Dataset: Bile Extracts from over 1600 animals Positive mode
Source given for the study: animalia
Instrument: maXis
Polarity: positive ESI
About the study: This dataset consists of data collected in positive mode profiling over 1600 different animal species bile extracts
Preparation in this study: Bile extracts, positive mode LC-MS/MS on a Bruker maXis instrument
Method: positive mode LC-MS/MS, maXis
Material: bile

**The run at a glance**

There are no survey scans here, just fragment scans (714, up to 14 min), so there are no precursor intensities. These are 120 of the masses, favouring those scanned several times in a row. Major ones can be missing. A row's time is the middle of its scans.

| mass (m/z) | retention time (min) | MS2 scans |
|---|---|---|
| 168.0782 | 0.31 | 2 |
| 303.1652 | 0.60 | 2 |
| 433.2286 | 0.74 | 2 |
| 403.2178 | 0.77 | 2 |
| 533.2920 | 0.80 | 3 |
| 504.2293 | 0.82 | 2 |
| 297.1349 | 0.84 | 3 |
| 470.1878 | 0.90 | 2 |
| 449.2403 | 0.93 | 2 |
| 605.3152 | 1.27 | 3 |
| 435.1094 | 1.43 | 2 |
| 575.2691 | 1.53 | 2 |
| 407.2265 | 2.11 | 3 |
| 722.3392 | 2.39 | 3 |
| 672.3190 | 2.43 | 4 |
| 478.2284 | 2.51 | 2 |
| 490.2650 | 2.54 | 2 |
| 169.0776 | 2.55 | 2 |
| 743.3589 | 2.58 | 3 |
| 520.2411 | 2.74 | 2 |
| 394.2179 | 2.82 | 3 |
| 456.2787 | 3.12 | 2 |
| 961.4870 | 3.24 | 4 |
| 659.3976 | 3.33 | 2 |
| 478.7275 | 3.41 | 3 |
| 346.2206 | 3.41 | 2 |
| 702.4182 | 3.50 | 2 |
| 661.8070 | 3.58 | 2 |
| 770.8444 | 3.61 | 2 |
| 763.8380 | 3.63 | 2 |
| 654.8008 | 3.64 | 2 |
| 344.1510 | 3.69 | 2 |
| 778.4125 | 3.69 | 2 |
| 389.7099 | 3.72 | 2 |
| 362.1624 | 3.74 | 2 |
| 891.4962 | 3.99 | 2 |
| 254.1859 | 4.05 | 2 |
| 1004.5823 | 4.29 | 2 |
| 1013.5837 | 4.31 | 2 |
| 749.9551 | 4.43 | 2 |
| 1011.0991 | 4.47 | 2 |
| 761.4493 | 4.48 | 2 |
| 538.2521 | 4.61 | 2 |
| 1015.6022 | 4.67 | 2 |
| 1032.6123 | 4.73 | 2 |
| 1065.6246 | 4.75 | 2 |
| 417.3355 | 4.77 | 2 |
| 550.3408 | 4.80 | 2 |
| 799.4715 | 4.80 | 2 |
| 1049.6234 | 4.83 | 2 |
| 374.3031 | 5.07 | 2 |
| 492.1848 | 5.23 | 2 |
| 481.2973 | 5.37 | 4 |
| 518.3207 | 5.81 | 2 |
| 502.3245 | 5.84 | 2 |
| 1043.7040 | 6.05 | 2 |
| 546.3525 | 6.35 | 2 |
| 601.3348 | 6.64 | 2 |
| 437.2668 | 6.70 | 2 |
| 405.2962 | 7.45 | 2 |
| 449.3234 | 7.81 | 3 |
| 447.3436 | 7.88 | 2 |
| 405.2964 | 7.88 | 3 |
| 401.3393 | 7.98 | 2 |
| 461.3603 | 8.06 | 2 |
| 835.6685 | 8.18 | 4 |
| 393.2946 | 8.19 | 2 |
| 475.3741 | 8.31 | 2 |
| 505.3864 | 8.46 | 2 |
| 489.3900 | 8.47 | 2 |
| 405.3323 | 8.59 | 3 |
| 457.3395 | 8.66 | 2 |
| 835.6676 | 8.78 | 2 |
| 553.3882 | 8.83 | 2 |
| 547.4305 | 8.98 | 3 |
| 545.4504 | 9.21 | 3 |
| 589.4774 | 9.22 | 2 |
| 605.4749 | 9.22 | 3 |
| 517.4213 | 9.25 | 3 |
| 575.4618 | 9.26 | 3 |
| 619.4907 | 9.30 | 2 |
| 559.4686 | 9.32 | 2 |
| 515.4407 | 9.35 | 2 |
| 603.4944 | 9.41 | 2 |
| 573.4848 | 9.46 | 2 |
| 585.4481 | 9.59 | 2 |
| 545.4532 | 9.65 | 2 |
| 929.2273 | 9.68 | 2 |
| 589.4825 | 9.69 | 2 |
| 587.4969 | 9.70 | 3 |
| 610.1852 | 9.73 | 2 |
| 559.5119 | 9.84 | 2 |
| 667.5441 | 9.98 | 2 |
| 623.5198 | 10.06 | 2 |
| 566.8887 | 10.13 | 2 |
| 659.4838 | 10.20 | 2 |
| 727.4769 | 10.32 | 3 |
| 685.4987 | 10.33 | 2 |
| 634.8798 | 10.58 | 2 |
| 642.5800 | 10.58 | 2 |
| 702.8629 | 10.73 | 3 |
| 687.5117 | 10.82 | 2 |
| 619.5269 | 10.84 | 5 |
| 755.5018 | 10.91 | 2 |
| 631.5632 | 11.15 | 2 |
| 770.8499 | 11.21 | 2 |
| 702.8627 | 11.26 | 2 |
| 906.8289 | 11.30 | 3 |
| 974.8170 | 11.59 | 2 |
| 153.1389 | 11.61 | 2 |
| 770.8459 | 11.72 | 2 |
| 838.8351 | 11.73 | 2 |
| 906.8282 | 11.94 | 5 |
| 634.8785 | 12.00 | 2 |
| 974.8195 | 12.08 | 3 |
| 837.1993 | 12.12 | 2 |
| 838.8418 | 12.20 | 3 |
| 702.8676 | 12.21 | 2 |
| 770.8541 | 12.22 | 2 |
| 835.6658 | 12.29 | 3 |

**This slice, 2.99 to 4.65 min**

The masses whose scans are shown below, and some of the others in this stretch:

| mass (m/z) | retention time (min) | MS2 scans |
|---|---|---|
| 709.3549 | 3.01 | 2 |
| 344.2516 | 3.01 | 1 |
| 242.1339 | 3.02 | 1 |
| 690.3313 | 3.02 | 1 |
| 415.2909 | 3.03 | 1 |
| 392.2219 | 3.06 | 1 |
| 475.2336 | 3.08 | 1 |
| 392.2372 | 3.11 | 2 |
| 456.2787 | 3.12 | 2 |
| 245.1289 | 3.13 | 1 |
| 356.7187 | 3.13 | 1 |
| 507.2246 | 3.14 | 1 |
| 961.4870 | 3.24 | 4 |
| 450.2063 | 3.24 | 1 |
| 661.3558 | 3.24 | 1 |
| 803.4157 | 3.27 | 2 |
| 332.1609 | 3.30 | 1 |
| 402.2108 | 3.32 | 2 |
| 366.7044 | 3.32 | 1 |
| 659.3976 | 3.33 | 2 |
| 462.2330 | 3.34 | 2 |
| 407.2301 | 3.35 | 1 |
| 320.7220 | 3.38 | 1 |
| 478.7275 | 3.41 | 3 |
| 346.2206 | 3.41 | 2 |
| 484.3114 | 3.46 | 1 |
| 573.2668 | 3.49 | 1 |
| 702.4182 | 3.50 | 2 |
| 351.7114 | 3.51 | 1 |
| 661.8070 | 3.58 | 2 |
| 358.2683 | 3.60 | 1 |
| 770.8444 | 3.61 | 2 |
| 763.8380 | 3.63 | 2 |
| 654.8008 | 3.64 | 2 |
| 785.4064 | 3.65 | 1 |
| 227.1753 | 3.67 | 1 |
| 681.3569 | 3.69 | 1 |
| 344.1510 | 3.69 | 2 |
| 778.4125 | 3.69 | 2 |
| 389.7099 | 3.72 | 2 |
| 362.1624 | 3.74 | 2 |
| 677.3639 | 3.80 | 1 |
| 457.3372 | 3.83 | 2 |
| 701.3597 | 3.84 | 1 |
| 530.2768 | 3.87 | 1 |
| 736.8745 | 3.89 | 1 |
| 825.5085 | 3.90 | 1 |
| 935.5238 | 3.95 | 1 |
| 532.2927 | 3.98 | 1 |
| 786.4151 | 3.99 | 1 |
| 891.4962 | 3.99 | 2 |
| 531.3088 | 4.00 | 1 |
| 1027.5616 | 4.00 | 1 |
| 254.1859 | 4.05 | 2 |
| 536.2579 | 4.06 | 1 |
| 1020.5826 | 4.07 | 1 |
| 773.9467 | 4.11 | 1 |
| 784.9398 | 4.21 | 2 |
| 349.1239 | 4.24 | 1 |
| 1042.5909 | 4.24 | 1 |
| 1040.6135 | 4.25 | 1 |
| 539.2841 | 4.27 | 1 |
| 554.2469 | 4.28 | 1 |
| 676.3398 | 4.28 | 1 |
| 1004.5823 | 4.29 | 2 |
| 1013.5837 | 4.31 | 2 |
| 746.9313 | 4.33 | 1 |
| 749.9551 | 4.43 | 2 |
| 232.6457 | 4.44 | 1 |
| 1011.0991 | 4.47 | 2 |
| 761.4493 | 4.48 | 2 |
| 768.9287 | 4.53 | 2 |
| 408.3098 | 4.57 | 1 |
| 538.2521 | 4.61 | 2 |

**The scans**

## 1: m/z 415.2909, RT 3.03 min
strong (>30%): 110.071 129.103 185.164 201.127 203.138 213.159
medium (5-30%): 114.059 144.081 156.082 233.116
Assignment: Small ions: 156.082 C11H10N+, 144.081 C10H10N+. No confident formula. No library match.

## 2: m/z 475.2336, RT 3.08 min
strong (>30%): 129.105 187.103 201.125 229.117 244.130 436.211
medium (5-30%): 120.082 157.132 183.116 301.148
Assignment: Small ions: 120.082 C8H10N+. Commonly read as 120.082 (phenylalanine immonium), though other structures fit. No confident formula. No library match.

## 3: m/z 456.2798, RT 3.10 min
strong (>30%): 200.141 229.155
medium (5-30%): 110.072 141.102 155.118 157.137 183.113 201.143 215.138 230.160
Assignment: Ion formula probably C21H38N5O6+. Confidence 0.61.

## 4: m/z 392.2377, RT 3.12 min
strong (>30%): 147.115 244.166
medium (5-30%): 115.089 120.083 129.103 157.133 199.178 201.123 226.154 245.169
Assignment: No confident formula. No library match.

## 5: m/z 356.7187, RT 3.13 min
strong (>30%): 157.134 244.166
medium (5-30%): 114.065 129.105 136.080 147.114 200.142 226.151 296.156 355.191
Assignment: Small ions: 114.065 C4H8N3O+. No confident formula. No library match.

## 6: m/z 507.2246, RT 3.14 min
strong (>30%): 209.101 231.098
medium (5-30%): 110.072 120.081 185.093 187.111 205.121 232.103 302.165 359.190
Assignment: Small ions: 120.081 C8H10N+. Commonly read as 120.081 (phenylalanine immonium), though other structures fit. No confident formula. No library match.

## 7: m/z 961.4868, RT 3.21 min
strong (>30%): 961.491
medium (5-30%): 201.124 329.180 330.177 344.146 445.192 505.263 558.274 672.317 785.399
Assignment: Ion formula probably C42H70N10NaO14+. Another ion of the same compound would help confirm this. Confidence 0.53.

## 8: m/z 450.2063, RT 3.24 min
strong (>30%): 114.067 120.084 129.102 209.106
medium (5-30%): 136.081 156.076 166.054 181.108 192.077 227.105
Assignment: No confident formula. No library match.

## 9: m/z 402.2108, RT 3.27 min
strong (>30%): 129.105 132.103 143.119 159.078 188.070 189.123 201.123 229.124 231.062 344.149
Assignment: Small ions: 143.119 C7H15N2O+, 132.103 C6H14NO2+. No confident formula. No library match.

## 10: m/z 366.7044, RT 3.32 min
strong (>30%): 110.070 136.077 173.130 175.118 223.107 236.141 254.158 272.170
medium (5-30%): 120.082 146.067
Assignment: Small ions: 136.077 C8H10NO+, 120.082 C8H10N+. Commonly read as 136.077 (tyrosine immonium), 120.082 (phenylalanine immonium), though other structures fit. No confident formula. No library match.

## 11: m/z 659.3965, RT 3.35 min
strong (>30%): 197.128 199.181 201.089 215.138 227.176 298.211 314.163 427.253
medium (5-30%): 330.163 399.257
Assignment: No confident formula. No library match.

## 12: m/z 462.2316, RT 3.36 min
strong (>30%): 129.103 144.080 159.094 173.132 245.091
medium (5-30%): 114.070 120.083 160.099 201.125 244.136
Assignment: No confident formula. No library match.

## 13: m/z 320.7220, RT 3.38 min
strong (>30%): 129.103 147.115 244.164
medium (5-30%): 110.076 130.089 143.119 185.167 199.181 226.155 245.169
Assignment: No confident formula. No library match.

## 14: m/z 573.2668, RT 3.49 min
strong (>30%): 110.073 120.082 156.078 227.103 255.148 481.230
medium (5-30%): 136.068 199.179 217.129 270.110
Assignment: Small ions: 120.082 C8H10N+. Commonly read as 120.082 (phenylalanine immonium), though other structures fit. No confident formula. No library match.

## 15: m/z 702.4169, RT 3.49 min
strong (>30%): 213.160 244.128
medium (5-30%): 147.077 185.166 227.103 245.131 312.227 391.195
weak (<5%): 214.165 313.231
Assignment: No confident formula. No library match.

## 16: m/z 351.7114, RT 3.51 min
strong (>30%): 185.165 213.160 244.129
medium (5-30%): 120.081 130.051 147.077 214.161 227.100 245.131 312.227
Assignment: Small ions: 120.081 C8H10N+. Commonly read as 120.081 (phenylalanine immonium), though other structures fit. No confident formula. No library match.

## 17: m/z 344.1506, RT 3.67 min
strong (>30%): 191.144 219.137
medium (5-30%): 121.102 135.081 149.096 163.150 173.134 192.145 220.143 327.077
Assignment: Composition C16H26NO5S+; not identified further. Confidence 0.93.

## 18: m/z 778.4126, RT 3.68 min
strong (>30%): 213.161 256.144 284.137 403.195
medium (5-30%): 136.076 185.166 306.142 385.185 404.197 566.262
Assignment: [M+H]+ of C40H55N7O9; a weak lead is CCC(C)C(N)C(=O)NC(C(=O)NC(Cc1ccc(O)cc1)C(=O)N1CCCC1C(=O)NC(Cc1c[nH]c2ccccc12)C(=O)NC(C(=O)O)C(C)O)C(C)C or something close to it. Confidence 0.52.
Structure candidates for C40H55N7O9 [M+H]+, most likely first:
CCC(C)C(N)C(=O)NC(C(=O)NC(Cc1ccc(O)cc1)C(=O)N1CCCC1C(=O)NC(Cc1c[nH]c2ccccc12)C(=O)NC(C(=O)O)C(C)O)C(C)C (0.23)
none of these (0.77)

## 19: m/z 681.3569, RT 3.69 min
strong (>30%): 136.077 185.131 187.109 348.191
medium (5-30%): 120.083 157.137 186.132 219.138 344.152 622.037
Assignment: Small ions: 136.077 C8H10NO+. Commonly read as 136.077 (tyrosine immonium), though other structures fit. No confident formula. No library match.

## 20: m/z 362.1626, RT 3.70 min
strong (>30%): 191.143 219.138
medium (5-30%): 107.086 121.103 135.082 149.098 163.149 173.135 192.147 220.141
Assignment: Ion formula probably C16H28NO6S+. Confidence 0.73.

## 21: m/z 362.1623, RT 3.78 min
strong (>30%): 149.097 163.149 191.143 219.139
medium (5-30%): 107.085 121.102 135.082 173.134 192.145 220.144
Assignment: Ion formula probably C16H28NO6S+. Confidence 0.73.

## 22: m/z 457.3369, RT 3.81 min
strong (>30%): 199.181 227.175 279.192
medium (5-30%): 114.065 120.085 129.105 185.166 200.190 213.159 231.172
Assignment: Ion formula probably C23H45N4O5+. Confidence 0.54.

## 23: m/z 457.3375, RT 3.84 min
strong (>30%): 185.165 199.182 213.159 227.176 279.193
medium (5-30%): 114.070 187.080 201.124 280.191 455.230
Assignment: No confident formula. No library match.

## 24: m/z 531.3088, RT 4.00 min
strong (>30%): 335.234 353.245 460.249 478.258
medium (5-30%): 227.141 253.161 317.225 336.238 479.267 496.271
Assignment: C26H47N2O7S+; most likely C26H43NO7S as [M+NH4]+. No structure assigned. Confidence 0.92.
Structure candidates for C26H43NO7S [M+NH4]+, most likely first:
7-oxo-taurodeoxycholate, CC(CCC(=O)NCCS(=O)(=O)O)C1CCC2C3C(=O)CC4CC(O)CCC4(C)C3CC(O)C12C (0.48)
none of these (0.52)

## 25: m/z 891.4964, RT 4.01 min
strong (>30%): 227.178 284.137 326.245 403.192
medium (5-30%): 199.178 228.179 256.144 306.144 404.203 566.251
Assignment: [M+H]+ of C46H66N8O10; a weak lead is CCC(C)C(NC(=O)C(N)CC(C)C)C(=O)NC(C(=O)NC(Cc1ccc(O)cc1)C(=O)N1CCCC1C(=O)NC(Cc1c[nH]c2ccccc12)C(=O)NC(C(=O)O)C(C)O)C(C)C or something close to it. Confidence 0.51.
Structure candidates for C46H66N8O10 [M+H]+, most likely first:
CCC(C)C(NC(=O)C(N)CC(C)C)C(=O)NC(C(=O)NC(Cc1ccc(O)cc1)C(=O)N1CCCC1C(=O)NC(Cc1c[nH]c2ccccc12)C(=O)NC(C(=O)O)C(C)O)C(C)C (0.24)
CC(C)CC(N)C(=O)NC(CC(C)C)C(=O)NC(C(=O)NC(Cc1ccc(O)cc1)C(=O)N1CCCC1C(=O)NC(Cc1c[nH]c2ccccc12)C(=O)NC(C(=O)O)C(C)O)C(C)C (in silico) (0.03)
none of these (0.73)

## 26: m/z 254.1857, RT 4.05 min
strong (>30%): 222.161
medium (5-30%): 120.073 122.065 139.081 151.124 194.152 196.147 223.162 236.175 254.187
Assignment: Losses from the precursor: CH4O to 222.161. Small ions: 151.124 C9H15N2+. Tentative formulas, best first: C13H24N3O2+, score 0.60. The first would be C13H23N3O2 as [M+H]+. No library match.

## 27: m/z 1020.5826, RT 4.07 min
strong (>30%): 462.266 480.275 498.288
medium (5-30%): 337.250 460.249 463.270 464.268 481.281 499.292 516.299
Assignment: [2M+NH4]+ of C25H43NO7S; probably CC(CC(=O)NCCS(=O)(=O)O)C1CCC2C3C(O)CC4CC(O)CCC4(C)C3CC(O)C12C or a near isomer. Another ion of the same compound would help confirm this. Confidence 0.75.

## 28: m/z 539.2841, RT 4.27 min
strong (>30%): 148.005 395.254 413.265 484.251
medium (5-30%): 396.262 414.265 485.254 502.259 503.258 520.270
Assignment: [M+Na]+ of C26H45NO7S; a weak lead is Taurocholic acid, CC(CCC(=O)NCCS(=O)(=O)O)C1CCC2C3C(O)CC4CC(O)CCC4(C)C3CC(O)C12C or something close to it. What was isolated is the M+1 isotope of that ion. Confidence 0.50.

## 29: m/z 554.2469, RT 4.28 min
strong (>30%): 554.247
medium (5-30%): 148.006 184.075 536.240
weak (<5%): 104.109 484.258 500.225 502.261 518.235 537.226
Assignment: Losses from the precursor: NH3 to 537.226, H2O to 536.240. No confident formula. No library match.

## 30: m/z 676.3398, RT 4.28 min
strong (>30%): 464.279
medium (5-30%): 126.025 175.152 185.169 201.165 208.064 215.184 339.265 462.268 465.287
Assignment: C32H54NO12S+; most likely C32H53NO12S as [M+H]+. No structure assigned. Confidence 0.75.
Structure candidates for C32H53NO12S [M+H]+, most likely first:
CC(CCC(=O)NCCS(=O)(=O)O)C1CCC2C3C(O)CC4CC(OC5OC(C(=O)O)C(O)C(O)C5O)CCC4(C)C3CCC12C (in silico) (0.19)
none of these (0.81)

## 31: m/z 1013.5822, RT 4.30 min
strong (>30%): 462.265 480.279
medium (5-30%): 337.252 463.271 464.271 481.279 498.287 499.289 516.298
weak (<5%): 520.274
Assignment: Ion formula probably C52H89N2O13S2+. Another ion of the same compound would help confirm this. Confidence 0.61.

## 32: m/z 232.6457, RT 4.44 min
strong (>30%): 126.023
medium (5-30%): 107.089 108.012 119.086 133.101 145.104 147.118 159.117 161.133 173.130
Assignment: No confident formula. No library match.

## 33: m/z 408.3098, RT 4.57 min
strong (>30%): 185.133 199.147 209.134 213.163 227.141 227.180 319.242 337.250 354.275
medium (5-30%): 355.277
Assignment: Ion formula probably C24H42NO4+. A better scan would help confirm this.

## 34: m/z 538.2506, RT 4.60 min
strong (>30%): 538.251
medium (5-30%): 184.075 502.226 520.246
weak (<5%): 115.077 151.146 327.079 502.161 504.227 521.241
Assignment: Losses from the precursor: H2O to 520.246. Small ions: 115.077 C6H11O2+. No confident formula. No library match.

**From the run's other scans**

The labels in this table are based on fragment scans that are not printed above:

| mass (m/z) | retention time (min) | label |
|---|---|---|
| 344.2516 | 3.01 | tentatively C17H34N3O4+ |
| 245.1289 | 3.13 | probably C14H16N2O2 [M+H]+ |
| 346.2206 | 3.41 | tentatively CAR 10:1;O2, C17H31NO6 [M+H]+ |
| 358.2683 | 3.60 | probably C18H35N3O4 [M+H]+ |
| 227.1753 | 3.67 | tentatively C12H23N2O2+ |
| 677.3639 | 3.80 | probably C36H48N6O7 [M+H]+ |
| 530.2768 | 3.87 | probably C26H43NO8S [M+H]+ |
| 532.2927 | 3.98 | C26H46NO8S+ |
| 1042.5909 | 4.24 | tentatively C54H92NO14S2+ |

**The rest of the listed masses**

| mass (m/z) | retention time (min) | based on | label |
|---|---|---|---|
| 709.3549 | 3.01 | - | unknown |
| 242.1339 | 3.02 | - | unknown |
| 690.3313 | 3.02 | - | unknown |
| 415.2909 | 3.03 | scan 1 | unknown |
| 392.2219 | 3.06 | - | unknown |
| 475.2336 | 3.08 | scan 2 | unknown |
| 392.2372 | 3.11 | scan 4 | unknown |
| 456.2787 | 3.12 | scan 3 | tentatively C21H38N5O6+ |
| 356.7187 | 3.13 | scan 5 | unknown |
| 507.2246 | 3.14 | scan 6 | unknown |
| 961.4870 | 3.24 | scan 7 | tentatively C42H70N10NaO14+ |
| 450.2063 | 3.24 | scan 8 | unknown |
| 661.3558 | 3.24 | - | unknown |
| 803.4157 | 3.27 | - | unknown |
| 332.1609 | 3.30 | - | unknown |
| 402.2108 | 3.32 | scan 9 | unknown |
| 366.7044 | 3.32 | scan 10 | unknown |
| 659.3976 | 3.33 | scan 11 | unknown |
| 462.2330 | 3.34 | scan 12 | unknown |
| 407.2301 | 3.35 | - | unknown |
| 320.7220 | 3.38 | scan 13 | unknown |
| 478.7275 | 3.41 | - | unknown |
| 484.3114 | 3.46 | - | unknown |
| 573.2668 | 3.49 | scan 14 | unknown |
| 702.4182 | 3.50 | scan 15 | unknown |
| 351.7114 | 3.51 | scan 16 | unknown |
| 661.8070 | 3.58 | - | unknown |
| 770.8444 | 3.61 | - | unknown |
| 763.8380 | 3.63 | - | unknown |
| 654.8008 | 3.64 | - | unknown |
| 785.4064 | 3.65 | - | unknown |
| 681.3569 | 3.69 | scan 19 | unknown |
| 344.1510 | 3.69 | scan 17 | C16H26NO5S+ |
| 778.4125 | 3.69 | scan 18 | tentatively CCC(C)C(N)C(=O)NC(C(=O)NC(Cc1ccc(O)cc1)C(=O)N1CCCC1C(=O)NC(Cc1c[nH]c2ccccc12)C(=O)NC(C(=O)O)C(C)O)C(C)C or an isomer, C40H55N7O9 [M+H]+ |
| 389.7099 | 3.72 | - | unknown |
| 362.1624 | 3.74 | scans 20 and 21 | tentatively C16H28NO6S+ |
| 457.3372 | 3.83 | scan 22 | tentatively C23H45N4O5+ |
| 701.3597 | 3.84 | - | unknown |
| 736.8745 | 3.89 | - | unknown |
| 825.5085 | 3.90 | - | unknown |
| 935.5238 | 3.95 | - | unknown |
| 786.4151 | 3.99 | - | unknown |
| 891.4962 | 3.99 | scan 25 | tentatively CCC(C)C(NC(=O)C(N)CC(C)C)C(=O)NC(C(=O)NC(Cc1ccc(O)cc1)C(=O)N1CCCC1C(=O)NC(Cc1c[nH]c2ccccc12)C(=O)NC(C(=O)O)C(C)O)C(C)C or an isomer, C46H66N8O10 [M+H]+ |
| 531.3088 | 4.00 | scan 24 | probably C26H43NO7S [M+NH4]+ |
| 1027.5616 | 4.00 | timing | probably [2M+H]+ of the molecule that gives 531.3088 (C26H43NO7S) |
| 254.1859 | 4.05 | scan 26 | unknown |
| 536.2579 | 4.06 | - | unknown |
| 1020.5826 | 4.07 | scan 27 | likely CC(CC(=O)NCCS(=O)(=O)O)C1CCC2C3C(O)CC4CC(O)CCC4(C)C3CC(O)C12C or an isomer, C25H43NO7S [2M+NH4]+ |
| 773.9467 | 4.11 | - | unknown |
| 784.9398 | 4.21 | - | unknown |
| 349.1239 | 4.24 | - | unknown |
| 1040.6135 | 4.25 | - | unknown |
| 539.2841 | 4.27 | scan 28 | perhaps an isotope peak of C26H45NNaO7S+ |
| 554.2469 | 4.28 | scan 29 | unknown |
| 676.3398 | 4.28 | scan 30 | probably C32H53NO12S [M+H]+ |
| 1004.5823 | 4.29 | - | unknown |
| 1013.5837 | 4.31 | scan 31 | tentatively C52H89N2O13S2+ |
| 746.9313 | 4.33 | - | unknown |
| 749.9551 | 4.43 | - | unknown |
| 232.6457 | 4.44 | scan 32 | unknown |
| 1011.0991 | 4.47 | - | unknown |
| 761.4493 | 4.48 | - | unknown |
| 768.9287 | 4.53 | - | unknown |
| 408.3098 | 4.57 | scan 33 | tentatively C24H42NO4+ |
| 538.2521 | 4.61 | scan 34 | unknown |

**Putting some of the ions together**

- At 4.00 min, 2 masses probably come from one molecule, C26H43NO7S: 531.3088 [M+NH4]+ and 1027.5616 [2M+H]+.